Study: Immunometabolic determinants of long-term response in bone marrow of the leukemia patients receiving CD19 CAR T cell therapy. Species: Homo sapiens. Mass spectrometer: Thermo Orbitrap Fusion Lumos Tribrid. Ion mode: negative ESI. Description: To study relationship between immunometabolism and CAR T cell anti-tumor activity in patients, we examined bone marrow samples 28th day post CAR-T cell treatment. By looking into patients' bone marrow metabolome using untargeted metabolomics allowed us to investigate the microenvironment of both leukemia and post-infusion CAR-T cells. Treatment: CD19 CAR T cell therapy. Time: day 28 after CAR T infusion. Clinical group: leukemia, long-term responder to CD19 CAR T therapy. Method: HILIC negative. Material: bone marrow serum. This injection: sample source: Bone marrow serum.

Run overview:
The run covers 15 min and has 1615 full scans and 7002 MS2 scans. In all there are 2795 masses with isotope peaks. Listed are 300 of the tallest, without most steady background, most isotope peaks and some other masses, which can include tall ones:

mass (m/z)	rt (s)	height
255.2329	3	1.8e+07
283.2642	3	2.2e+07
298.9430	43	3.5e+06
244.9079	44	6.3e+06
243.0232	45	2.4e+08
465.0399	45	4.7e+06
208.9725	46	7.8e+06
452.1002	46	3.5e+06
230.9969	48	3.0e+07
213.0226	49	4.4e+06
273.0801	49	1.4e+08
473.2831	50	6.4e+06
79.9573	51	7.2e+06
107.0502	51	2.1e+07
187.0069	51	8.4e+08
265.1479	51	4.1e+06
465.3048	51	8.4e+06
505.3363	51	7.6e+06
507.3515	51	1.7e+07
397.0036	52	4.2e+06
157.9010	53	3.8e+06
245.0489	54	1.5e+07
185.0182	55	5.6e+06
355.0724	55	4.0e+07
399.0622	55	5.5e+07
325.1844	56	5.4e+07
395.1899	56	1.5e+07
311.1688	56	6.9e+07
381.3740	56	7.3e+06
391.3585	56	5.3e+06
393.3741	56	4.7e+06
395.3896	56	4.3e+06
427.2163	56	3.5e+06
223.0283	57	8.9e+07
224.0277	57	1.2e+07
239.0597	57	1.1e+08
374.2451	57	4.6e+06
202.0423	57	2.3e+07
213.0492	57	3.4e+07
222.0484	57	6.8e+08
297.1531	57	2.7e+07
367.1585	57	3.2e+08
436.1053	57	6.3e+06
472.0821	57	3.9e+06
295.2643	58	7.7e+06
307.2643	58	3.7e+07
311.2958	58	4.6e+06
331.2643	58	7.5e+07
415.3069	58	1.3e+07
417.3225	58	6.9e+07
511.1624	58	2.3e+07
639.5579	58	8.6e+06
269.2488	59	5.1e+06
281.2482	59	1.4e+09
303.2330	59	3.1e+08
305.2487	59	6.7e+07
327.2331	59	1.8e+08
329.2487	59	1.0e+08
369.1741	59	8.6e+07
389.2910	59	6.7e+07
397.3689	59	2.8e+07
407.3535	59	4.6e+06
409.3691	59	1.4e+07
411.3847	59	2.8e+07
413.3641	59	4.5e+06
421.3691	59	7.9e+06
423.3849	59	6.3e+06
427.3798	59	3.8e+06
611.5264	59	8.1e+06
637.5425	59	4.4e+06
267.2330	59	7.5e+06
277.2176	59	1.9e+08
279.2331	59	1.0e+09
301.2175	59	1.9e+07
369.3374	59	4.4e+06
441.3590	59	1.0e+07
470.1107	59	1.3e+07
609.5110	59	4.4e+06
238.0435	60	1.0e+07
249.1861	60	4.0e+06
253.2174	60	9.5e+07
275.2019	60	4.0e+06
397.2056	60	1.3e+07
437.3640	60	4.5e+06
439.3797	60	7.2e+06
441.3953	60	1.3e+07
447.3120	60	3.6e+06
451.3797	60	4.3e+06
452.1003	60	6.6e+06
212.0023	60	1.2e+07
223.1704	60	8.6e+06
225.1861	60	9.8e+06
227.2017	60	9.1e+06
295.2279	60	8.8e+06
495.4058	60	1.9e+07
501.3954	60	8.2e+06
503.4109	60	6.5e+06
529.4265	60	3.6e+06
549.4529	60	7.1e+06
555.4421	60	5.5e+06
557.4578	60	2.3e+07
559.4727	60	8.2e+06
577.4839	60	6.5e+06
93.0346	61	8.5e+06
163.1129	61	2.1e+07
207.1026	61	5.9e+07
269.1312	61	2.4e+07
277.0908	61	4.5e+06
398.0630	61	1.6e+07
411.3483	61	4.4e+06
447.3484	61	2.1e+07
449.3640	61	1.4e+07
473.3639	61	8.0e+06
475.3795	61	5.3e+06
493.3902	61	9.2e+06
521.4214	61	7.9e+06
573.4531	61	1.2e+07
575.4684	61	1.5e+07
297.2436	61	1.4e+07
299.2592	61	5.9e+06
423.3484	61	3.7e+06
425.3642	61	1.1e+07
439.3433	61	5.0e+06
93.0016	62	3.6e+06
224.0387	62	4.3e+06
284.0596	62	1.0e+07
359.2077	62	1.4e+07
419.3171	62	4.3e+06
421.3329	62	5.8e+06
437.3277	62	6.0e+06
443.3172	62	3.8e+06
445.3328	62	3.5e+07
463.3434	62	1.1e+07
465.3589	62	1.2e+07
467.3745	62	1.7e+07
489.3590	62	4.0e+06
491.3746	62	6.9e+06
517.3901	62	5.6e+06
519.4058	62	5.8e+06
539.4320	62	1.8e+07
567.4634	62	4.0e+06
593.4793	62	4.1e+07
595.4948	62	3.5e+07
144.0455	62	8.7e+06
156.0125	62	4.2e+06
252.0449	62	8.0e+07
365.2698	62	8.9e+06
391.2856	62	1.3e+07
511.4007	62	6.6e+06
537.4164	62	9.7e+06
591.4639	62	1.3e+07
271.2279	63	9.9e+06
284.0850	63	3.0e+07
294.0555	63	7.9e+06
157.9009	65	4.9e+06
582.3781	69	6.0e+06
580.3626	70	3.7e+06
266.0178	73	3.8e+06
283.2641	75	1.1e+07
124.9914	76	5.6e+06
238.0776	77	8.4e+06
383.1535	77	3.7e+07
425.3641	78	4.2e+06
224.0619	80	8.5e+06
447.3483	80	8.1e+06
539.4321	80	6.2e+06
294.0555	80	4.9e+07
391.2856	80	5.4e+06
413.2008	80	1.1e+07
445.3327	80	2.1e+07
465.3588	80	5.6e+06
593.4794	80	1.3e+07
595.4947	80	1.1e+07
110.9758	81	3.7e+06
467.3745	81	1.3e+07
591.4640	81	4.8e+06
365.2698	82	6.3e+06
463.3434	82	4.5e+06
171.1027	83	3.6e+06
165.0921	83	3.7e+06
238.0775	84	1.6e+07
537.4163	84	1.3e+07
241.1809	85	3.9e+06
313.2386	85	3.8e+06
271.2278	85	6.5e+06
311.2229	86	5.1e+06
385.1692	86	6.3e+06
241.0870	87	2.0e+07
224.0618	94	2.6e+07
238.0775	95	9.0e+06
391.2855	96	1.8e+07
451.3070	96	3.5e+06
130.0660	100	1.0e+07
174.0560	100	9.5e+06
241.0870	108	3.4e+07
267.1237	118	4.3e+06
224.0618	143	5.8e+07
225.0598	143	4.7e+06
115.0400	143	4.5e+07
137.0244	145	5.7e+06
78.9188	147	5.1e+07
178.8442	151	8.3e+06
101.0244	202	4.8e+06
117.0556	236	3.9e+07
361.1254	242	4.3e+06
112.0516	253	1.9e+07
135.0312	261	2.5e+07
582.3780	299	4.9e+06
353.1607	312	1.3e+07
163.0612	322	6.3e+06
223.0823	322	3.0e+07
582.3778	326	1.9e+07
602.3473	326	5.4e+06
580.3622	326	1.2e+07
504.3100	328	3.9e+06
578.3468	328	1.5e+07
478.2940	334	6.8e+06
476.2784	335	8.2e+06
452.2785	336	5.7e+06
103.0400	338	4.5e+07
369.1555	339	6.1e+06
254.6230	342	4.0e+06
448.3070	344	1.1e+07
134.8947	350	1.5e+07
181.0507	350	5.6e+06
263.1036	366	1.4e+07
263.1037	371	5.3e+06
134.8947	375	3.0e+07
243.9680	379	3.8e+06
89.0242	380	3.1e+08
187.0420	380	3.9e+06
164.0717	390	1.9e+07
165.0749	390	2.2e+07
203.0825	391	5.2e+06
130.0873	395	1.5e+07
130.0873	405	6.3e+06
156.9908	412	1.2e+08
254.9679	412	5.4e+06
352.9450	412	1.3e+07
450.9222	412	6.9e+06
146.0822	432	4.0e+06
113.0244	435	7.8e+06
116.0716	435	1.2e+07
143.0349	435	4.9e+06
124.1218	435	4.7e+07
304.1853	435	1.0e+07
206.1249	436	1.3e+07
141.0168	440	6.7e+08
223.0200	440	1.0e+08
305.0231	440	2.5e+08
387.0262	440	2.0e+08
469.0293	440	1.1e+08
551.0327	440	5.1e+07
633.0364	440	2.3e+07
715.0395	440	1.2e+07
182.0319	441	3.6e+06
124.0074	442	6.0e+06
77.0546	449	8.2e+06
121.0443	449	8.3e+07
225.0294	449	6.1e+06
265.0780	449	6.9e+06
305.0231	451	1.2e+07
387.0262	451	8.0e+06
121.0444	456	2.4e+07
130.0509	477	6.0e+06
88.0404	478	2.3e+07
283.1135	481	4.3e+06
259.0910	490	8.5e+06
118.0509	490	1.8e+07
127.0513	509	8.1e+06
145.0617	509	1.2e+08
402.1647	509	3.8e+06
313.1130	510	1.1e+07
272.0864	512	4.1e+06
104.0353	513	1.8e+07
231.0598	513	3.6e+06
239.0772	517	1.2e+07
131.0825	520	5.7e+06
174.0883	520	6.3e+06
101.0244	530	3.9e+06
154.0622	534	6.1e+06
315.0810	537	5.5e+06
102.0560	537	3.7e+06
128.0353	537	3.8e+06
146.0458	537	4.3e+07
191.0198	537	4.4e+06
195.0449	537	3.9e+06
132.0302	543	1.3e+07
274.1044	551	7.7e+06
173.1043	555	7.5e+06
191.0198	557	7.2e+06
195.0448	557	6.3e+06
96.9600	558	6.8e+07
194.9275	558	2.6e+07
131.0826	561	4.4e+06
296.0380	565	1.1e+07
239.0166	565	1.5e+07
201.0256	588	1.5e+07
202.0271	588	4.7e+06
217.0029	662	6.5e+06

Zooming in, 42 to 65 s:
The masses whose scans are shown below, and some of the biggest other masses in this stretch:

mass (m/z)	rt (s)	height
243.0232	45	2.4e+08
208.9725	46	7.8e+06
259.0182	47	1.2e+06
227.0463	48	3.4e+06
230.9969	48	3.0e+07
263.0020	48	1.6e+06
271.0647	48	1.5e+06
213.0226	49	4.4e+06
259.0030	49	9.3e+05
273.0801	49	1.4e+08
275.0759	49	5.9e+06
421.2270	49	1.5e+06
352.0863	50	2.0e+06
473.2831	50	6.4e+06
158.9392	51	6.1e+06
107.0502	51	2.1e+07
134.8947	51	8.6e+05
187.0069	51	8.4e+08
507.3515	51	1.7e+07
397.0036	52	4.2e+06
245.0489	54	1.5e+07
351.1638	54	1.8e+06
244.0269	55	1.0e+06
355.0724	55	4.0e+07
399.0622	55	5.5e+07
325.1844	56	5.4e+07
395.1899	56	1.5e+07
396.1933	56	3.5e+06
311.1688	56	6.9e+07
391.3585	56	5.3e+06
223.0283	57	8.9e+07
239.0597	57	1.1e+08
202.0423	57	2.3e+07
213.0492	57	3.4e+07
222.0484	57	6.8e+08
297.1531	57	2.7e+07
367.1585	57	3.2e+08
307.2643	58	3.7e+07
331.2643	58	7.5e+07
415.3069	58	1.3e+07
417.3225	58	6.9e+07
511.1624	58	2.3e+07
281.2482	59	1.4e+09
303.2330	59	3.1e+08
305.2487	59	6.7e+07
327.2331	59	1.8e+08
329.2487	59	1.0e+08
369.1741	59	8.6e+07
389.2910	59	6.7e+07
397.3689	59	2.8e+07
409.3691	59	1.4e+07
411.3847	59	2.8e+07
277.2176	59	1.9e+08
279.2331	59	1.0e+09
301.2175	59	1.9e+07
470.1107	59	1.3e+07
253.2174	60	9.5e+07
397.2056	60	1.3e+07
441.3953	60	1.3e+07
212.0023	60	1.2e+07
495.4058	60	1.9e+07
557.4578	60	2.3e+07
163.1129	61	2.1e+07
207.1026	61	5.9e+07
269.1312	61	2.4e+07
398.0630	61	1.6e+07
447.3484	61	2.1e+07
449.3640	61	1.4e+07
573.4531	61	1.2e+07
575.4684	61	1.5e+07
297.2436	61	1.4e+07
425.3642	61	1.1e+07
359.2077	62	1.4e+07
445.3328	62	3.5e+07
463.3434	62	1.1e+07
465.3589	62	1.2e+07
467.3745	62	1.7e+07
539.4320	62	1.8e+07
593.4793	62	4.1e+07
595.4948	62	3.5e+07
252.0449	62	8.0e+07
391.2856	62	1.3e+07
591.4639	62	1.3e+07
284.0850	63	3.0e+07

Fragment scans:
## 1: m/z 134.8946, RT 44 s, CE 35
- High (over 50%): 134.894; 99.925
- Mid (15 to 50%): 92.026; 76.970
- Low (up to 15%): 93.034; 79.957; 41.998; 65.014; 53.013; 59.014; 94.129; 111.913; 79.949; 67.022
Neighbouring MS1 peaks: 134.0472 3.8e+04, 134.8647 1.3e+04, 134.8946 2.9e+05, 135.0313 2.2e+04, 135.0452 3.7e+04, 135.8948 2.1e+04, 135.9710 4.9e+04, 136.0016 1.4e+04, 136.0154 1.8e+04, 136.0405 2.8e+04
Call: Unassigned.

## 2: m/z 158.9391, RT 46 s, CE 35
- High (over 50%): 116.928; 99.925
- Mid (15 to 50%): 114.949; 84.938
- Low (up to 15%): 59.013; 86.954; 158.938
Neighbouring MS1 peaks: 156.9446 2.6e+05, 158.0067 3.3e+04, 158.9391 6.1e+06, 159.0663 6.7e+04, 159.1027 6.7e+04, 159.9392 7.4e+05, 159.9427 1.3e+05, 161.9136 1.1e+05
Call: Likely inorganic or metal-containing ion.

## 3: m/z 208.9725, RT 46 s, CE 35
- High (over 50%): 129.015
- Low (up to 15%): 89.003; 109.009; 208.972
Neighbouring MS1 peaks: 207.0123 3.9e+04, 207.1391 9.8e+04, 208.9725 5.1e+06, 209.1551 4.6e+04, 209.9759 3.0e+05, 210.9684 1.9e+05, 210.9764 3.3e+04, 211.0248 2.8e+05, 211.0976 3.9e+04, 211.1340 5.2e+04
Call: Ion C6H3F2O4S-, likely [M-H]- of C6H4F2O4S; structure open. Likely class: Organic sulfuric acids and derivatives.
Possible structures for C6H4F2O4S [M-H]- (probability):
(2,6-difluorophenyl) hydrogen sulfate, O=S(=O)(O)Oc1c(F)cccc1F: 11%
(2,4-difluorophenyl) hydrogen sulfate, O=S(=O)(O)Oc1ccc(F)cc1F: 7%
none of these: 82%

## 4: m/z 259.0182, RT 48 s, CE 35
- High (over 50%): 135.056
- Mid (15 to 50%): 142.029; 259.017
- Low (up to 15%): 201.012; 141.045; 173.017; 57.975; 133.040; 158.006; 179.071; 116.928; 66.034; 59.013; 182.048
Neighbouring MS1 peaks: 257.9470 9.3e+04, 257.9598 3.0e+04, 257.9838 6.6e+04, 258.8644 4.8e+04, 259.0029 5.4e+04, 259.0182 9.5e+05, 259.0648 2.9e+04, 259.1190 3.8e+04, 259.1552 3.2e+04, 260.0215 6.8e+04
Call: Ranked ion formulas (unconfirmed): C12H7N2O3S-, score 0.78. Top candidate: [M-H]- of C12H8N2O3S. Fragments with one fitting formula: 141.045 C9H5N2-, 59.013 C2H3O2-.

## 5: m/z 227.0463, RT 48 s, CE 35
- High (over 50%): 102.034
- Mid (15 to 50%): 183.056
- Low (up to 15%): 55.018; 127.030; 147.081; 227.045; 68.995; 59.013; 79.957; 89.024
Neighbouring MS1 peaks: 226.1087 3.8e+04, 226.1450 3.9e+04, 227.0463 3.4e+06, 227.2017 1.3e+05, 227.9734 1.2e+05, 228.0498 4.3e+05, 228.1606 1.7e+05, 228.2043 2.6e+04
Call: Assigned ions: 183.056 C11H7N2O-, 102.034 C7H4N-. Ion C12H7N2O3-, likely [M-H]- of C12H8N2O3; structure open.
Possible structures for C12H8N2O3 [M-H]- (probability):
2-(4-cyanophenyl)-4-methyl-1,3-oxazole-5-carboxylic acid, Cc1nc(-c2ccc(C#N)cc2)oc1C(=O)O: 8%
N#Cc1ccc(-c2nc(CC(=O)O)co2)cc1 (in silico): 7%
2-(3-cyanophenyl)-4-methyl-1,3-oxazole-5-carboxylic acid, Cc1nc(-c2cccc(C#N)c2)oc1C(=O)O: 6%
2-(3-cyanophenyl)-5-methyl-1,3-oxazole-4-carboxylic acid, Cc1oc(-c2cccc(C#N)c2)nc1C(=O)O: 4%
none of these: 75%

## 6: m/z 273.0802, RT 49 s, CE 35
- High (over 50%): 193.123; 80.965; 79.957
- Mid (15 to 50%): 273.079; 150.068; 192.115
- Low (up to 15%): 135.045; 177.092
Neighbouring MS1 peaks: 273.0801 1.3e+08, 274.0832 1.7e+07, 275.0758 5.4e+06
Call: Composition C12H17O5S-; not identified further. Likely class: Organic sulfuric acids and derivatives.

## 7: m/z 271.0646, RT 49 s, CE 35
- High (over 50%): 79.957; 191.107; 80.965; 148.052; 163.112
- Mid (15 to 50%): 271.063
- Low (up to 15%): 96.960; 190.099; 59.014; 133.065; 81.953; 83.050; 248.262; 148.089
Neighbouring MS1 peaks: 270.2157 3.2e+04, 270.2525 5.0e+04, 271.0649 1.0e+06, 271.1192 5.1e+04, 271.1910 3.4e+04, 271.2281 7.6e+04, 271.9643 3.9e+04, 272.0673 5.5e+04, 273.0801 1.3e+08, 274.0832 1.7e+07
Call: Ranked ion formulas (unconfirmed): C12H15O5S-, score 0.89. Top candidate: [M-H]- of C12H16O5S. Assuming C12H15O5S-: assigned product ions: 191.107 C12H15O2-, 80.965 HO3S-. Neutral losses: SO3 to 191.107.

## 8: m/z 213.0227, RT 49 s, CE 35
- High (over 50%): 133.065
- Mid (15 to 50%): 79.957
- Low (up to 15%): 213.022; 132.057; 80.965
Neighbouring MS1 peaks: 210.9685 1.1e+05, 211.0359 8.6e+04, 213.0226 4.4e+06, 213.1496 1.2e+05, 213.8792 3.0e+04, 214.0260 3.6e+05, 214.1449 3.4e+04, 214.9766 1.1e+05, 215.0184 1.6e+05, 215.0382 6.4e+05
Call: Ion C9H9O4S-, likely [M-H]- of C9H10O4S; structure open. Likely class: Organic sulfuric acids and derivatives.
Possible structures for C9H10O4S [M-H]- (probability):
(4-prop-1-enylphenyl) hydrogen sulfate, CC=Cc1ccc(OS(=O)(=O)O)cc1 (in silico): 13%
none of these: 87%

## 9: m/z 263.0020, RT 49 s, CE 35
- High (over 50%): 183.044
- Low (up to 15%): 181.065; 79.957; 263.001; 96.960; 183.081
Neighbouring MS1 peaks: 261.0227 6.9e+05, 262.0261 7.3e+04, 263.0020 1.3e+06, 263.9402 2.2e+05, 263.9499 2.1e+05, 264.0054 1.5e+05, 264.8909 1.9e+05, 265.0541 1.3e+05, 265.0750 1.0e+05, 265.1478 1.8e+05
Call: Ion C12H7O5S-, likely [M-H]- of C12H8O5S; structure open.

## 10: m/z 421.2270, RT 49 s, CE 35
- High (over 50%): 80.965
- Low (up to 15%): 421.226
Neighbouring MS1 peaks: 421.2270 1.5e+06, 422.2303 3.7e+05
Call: Ion C20H37O7S-, likely [M-H]- of C20H38O7S; structure open. Likely class: Fatty Acyls.

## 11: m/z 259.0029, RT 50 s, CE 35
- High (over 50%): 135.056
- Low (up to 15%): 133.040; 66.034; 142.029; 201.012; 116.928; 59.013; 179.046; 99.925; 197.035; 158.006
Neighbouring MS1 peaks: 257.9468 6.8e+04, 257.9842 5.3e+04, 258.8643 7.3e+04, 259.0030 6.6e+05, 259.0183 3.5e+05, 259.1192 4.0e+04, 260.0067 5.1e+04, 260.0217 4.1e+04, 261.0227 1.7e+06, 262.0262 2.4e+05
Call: Ranked ion formulas (unconfirmed): C8H7N2O6S-, score 0.91. Top candidate: [M-H]- of C8H8N2O6S. Fragments with one fitting formula: 66.034 C4H4N-.

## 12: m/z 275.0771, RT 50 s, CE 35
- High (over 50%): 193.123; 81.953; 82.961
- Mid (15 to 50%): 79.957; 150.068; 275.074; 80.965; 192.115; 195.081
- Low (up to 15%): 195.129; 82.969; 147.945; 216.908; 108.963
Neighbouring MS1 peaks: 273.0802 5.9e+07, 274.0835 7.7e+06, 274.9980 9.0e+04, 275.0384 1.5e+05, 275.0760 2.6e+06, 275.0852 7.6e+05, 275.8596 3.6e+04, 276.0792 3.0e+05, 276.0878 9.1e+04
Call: Composition C12H17O5S-; not identified further. The selected precursor is its M+2 isotope peak.

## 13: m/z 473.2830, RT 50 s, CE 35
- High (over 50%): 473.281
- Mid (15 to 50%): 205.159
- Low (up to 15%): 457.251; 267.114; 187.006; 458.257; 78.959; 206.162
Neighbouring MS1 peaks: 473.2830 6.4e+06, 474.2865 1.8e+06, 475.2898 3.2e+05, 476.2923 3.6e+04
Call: Peaks explained: 267.114 C14H20O3P-, 205.159 C14H21O-. Ion C28H42O4P-, likely [M-H]- of C28H43O4P; structure open.
Possible structures for C28H43O4P [M-H]- (probability):
bis(2,4-ditert-butylphenyl) hydrogen phosphate, CC(C)(C)c1ccc(OP(=O)(O)Oc2ccc(C(C)(C)C)cc2C(C)(C)C)c(C(C)(C)C)c1: 44%
bis(3,5-ditert-butyl-4-hydroxyphenyl)phosphinic acid, CC(C)(C)c1cc(P(=O)(O)c2cc(C(C)(C)C)c(O)c(C(C)(C)C)c2)cc(C(C)(C)C)c1O: 11%
bis(3,5-ditert-butylphenyl) hydrogen phosphate, CC(C)(C)c1cc(OP(=O)(O)Oc2cc(C(C)(C)C)cc(C(C)(C)C)c2)cc(C(C)(C)C)c1: 4%
none of these: 41%

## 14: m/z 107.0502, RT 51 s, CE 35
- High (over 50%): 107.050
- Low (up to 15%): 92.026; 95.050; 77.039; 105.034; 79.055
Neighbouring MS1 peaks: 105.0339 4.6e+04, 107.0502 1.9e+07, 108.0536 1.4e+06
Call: Composition C7H7O-; not identified further. Likely class: Phenols. Possibly formed in the source.

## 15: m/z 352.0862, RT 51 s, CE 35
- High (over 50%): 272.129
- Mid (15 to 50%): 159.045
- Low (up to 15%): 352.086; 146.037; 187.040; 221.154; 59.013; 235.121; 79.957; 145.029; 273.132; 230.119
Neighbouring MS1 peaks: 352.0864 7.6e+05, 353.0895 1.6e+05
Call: Assigned product ions: 272.129 C16H18NO3-, 187.040 C11H7O3-, 159.045 C10H7O2-. Ion C16H18NO6S-, likely [M-H]- of C16H19NO6S; structure open.

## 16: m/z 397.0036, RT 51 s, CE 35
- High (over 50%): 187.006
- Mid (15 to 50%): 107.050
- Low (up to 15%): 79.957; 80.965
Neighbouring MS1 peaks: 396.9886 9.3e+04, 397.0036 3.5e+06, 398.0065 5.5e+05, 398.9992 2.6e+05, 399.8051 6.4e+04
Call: Composition C14H14NaO8S2-; not identified further. Another ion of the same compound would help confirm this.

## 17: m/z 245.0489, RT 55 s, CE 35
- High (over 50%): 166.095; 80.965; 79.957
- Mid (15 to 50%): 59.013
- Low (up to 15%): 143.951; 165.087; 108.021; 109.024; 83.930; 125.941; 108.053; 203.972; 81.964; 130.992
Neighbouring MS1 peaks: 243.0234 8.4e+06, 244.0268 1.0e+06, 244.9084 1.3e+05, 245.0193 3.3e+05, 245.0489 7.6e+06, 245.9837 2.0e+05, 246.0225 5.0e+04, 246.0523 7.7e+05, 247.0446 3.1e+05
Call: Ion C10H13O5S-, likely [M-H]- of C10H14O5S; structure open. Likely class: Organic sulfuric acids and derivatives.
Possible structures for C10H14O5S [M-H]- (probability):
(3-tert-butyl-4-hydroxyphenyl) hydrogen sulfate, CC(C)(C)c1cc(OS(=O)(=O)O)ccc1O: 17%
none of these: 83%

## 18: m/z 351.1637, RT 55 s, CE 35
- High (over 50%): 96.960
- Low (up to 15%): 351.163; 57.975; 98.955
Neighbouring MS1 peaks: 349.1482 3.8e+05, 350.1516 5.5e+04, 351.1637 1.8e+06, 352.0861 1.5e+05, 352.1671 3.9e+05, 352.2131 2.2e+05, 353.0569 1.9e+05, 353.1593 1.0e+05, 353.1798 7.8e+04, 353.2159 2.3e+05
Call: Composition C19H27O4S-; not identified further. Another ion of the same compound would help confirm this.

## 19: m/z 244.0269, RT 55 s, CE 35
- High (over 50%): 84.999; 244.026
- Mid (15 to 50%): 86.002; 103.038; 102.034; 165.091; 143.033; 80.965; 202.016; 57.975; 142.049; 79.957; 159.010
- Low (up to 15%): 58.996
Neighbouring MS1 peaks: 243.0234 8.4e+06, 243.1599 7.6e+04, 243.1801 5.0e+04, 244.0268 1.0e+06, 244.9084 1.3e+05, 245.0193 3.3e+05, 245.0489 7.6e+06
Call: Best ion formula, uncertain: C12H7N2O2S-. The selected precursor is its M+1 isotope peak.

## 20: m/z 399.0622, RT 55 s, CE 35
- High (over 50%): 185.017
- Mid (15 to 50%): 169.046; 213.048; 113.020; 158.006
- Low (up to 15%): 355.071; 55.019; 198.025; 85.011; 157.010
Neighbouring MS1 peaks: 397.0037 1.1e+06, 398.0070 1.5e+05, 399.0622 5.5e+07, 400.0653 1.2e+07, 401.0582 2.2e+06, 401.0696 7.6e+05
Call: Ion C20H13F2N2O3S-, likely [M-H]- of C20H14F2N2O3S; structure open. Likely class: Benzene and substituted derivatives.

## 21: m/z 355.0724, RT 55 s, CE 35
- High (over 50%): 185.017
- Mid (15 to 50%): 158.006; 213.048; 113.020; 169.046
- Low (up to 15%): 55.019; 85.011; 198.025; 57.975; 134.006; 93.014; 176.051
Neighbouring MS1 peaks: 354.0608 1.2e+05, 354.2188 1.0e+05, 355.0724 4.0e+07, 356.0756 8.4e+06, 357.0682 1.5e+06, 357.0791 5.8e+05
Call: Assigned product ions: 169.046 C9H7F2O-, 113.020 C6H3F2-, 55.019 C3H3O-. Composition C19H13F2N2OS-; not identified further.

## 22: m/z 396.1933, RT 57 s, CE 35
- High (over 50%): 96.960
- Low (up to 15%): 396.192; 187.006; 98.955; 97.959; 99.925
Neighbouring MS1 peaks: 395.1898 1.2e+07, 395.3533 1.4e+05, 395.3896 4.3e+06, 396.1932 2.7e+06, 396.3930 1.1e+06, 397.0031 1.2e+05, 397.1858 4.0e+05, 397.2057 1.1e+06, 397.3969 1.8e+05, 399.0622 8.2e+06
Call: [M-H]- of C21H32O5S; best candidate, uncertain: pregnenolone sulfate, CC(=O)C1CCC2C3CC=C4CC(OS(=O)(=O)O)CCC4(C)C3CCC12C. Likely class: Steroids and steroid derivatives. The selected precursor is its M+1 isotope peak.

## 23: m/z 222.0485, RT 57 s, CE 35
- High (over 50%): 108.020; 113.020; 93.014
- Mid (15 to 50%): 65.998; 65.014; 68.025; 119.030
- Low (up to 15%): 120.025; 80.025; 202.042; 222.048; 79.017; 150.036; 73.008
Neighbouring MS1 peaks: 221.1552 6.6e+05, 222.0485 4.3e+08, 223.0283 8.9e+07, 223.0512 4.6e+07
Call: Assigned product ions: 113.020 C6H3F2-, 108.020 C4H2N3O-, 65.998 C3NO-. Composition C10H6F2N3O-; not identified further.

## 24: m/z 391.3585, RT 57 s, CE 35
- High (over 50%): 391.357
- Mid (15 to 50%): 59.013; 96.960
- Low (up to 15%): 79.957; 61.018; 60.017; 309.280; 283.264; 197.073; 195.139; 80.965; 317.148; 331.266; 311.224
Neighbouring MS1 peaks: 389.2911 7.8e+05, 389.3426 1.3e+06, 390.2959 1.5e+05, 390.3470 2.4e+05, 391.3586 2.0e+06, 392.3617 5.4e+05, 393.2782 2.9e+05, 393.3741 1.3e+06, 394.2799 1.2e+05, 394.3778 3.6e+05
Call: Best ion formula, uncertain: C26H47O2-.

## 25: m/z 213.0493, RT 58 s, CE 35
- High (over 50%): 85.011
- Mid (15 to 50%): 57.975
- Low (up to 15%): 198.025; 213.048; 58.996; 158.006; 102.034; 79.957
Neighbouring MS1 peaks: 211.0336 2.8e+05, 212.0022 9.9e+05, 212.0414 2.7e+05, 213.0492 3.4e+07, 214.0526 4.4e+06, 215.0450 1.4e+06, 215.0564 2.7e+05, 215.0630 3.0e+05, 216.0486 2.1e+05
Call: Composition C12H9N2S-; not identified further.

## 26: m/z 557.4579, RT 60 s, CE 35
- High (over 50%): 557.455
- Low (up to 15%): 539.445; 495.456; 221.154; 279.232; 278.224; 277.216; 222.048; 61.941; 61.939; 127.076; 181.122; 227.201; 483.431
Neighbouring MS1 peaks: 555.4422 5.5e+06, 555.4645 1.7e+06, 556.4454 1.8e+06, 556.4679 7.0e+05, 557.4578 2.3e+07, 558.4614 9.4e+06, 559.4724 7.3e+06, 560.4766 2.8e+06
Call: Composition C36H61O4-; not identified further. Likely class: Fatty Acyls.

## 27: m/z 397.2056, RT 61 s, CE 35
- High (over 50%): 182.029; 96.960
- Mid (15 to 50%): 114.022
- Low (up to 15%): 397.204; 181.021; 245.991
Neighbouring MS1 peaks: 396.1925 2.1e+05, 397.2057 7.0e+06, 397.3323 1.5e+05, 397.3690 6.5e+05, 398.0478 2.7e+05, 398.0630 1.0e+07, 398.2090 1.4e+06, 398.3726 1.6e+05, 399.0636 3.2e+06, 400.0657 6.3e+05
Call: Best ion formula, uncertain: C21H33O5S-. Some main peaks are unassigned, so the spectrum may be mixed.

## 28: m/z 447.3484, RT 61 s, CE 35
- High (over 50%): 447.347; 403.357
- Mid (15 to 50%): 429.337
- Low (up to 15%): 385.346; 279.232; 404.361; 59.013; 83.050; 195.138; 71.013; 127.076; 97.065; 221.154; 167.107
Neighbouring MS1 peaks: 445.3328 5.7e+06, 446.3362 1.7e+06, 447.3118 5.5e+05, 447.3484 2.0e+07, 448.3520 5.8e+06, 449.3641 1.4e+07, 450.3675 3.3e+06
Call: Assigned ions: 403.357 C27H47O2-, 385.346 C27H45O-. Composition C28H47O4-; not identified further. Likely class: Fatty Acyls.

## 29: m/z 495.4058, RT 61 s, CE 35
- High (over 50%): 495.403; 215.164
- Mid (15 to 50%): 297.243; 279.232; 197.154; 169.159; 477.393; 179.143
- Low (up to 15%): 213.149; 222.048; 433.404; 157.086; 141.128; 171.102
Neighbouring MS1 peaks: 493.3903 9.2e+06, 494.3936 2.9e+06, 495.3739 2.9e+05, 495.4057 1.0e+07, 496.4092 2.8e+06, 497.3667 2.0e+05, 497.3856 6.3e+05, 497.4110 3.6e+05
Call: Composition C30H55O5-; not identified further.

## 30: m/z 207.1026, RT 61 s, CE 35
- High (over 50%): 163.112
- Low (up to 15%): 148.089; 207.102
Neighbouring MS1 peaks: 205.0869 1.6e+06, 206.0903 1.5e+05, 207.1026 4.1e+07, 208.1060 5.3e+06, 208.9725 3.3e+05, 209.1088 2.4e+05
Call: Ion C12H15O3-, likely [M-H]- of C12H16O3; structure open.

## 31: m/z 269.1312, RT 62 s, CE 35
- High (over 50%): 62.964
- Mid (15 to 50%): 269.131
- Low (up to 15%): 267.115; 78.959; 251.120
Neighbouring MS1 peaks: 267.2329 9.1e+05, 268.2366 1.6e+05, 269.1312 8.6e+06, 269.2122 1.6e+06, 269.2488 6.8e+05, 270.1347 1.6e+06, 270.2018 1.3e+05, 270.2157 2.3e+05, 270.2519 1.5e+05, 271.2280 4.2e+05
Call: Ion C14H22O3P-, likely [M-H]- of C14H23O3P; structure open. Likely class: Benzene and substituted derivatives.
Possible structures for C14H23O3P [M-H]- (probability):
(2,4-ditert-butylphenyl) dihydrogen phosphite, CC(C)(C)c1ccc(OP(O)O)c(C(C)(C)C)c1: 6%
8-phenyloctyl dihydrogen phosphite, OP(O)OCCCCCCCCc1ccccc1: 5%
none of these: 89%

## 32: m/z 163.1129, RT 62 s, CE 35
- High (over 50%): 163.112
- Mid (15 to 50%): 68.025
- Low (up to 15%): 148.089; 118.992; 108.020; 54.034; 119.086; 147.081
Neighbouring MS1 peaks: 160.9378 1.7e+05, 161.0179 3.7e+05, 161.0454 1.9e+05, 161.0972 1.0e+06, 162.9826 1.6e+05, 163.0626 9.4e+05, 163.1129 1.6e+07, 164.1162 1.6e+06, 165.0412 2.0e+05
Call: Elutes with scan 30, whose fragments include this mass, so it may be a piece formed before the scan. From this scan alone: Ion C11H15O-, likely [M-H]- of C11H16O; structure open.

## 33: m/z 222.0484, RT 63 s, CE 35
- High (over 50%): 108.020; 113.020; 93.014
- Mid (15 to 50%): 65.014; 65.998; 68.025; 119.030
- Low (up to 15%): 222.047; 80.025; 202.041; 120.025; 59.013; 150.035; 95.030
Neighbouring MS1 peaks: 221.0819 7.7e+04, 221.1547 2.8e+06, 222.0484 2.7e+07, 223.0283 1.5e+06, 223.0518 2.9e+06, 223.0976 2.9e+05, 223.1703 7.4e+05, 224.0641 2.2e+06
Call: Composition C10H6F2N3O-; not identified further.

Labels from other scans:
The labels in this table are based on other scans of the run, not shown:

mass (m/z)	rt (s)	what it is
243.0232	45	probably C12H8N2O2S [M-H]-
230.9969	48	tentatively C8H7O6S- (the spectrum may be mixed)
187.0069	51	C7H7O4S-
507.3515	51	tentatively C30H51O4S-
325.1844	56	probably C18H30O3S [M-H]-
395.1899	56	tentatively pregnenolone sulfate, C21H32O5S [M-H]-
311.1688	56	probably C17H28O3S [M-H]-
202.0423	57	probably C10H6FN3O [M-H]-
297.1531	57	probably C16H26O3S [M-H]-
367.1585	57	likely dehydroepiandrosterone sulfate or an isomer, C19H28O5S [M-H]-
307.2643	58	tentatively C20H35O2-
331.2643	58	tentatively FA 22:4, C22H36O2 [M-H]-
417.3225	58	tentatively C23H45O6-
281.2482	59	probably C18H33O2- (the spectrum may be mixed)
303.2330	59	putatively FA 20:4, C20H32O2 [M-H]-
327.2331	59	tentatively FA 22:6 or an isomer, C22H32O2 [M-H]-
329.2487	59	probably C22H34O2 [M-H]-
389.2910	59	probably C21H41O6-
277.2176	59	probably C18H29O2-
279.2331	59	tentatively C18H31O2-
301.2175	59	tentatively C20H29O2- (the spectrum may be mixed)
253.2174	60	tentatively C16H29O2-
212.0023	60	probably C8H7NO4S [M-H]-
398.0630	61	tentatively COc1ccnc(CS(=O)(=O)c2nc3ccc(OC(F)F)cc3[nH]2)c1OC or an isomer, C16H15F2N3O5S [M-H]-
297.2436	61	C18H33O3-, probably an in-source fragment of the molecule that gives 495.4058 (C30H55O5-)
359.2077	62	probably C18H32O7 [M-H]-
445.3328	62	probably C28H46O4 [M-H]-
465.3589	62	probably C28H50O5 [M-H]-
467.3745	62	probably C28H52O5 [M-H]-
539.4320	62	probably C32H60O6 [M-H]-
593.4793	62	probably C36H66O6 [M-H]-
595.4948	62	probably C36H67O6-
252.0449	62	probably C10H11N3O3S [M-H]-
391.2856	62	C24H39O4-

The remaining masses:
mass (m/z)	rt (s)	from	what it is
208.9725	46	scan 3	probably C6H4F2O4S [M-H]-
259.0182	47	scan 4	unlabelled
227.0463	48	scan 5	probably C12H8N2O3 [M-H]-
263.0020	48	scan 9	probably C12H8O5S [M-H]-
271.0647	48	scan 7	unlabelled
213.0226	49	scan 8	probably C9H10O4S [M-H]-
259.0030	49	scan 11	unlabelled
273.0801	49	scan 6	C12H17O5S-
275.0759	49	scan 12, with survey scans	probably an isotope peak of 273.0801
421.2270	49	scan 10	probably C20H38O7S [M-H]-
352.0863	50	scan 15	probably C16H19NO6S [M-H]-
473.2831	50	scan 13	probably C28H43O4P [M-H]-
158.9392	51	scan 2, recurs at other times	probably an inorganic or metal-containing ion (perhaps background, or a peak's tail)
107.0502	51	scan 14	C7H7O-
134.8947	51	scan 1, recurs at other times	unlabelled (perhaps background, or a peak's tail)
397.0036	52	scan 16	probably C14H14NaO8S2-
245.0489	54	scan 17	probably C10H14O5S [M-H]-
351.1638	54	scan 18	probably C19H27O4S-
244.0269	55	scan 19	perhaps an isotope peak of C12H7N2O2S-
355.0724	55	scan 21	C19H13F2N2OS-
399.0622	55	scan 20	probably C20H14F2N2O3S [M-H]-
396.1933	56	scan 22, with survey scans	probably an isotope peak of 395.1899
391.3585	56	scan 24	tentatively C26H47O2-
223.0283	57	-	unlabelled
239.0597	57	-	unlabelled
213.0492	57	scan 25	C12H9N2S-
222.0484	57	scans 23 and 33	C10H6F2N3O-
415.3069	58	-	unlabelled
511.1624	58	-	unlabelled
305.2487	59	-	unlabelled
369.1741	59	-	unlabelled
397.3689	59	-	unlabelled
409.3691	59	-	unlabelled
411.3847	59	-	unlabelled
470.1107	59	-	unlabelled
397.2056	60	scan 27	tentatively C21H33O5S- (the spectrum may be mixed)
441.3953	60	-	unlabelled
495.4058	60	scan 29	C30H55O5-
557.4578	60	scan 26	C36H61O4-
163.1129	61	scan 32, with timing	C11H15O-, probably an in-source fragment of the molecule that gives 207.1026 (C12H16O3)
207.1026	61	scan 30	probably C12H16O3 [M-H]-
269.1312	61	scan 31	probably C14H23O3P [M-H]-
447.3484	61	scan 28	C28H47O4-
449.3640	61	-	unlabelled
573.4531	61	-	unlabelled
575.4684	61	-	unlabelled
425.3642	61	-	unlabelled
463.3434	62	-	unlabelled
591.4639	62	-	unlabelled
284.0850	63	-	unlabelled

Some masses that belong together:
- At 61 s, 2 masses probably come from one molecule, C12H16O3: 207.1026 [M-H]- and 163.1129 fragment.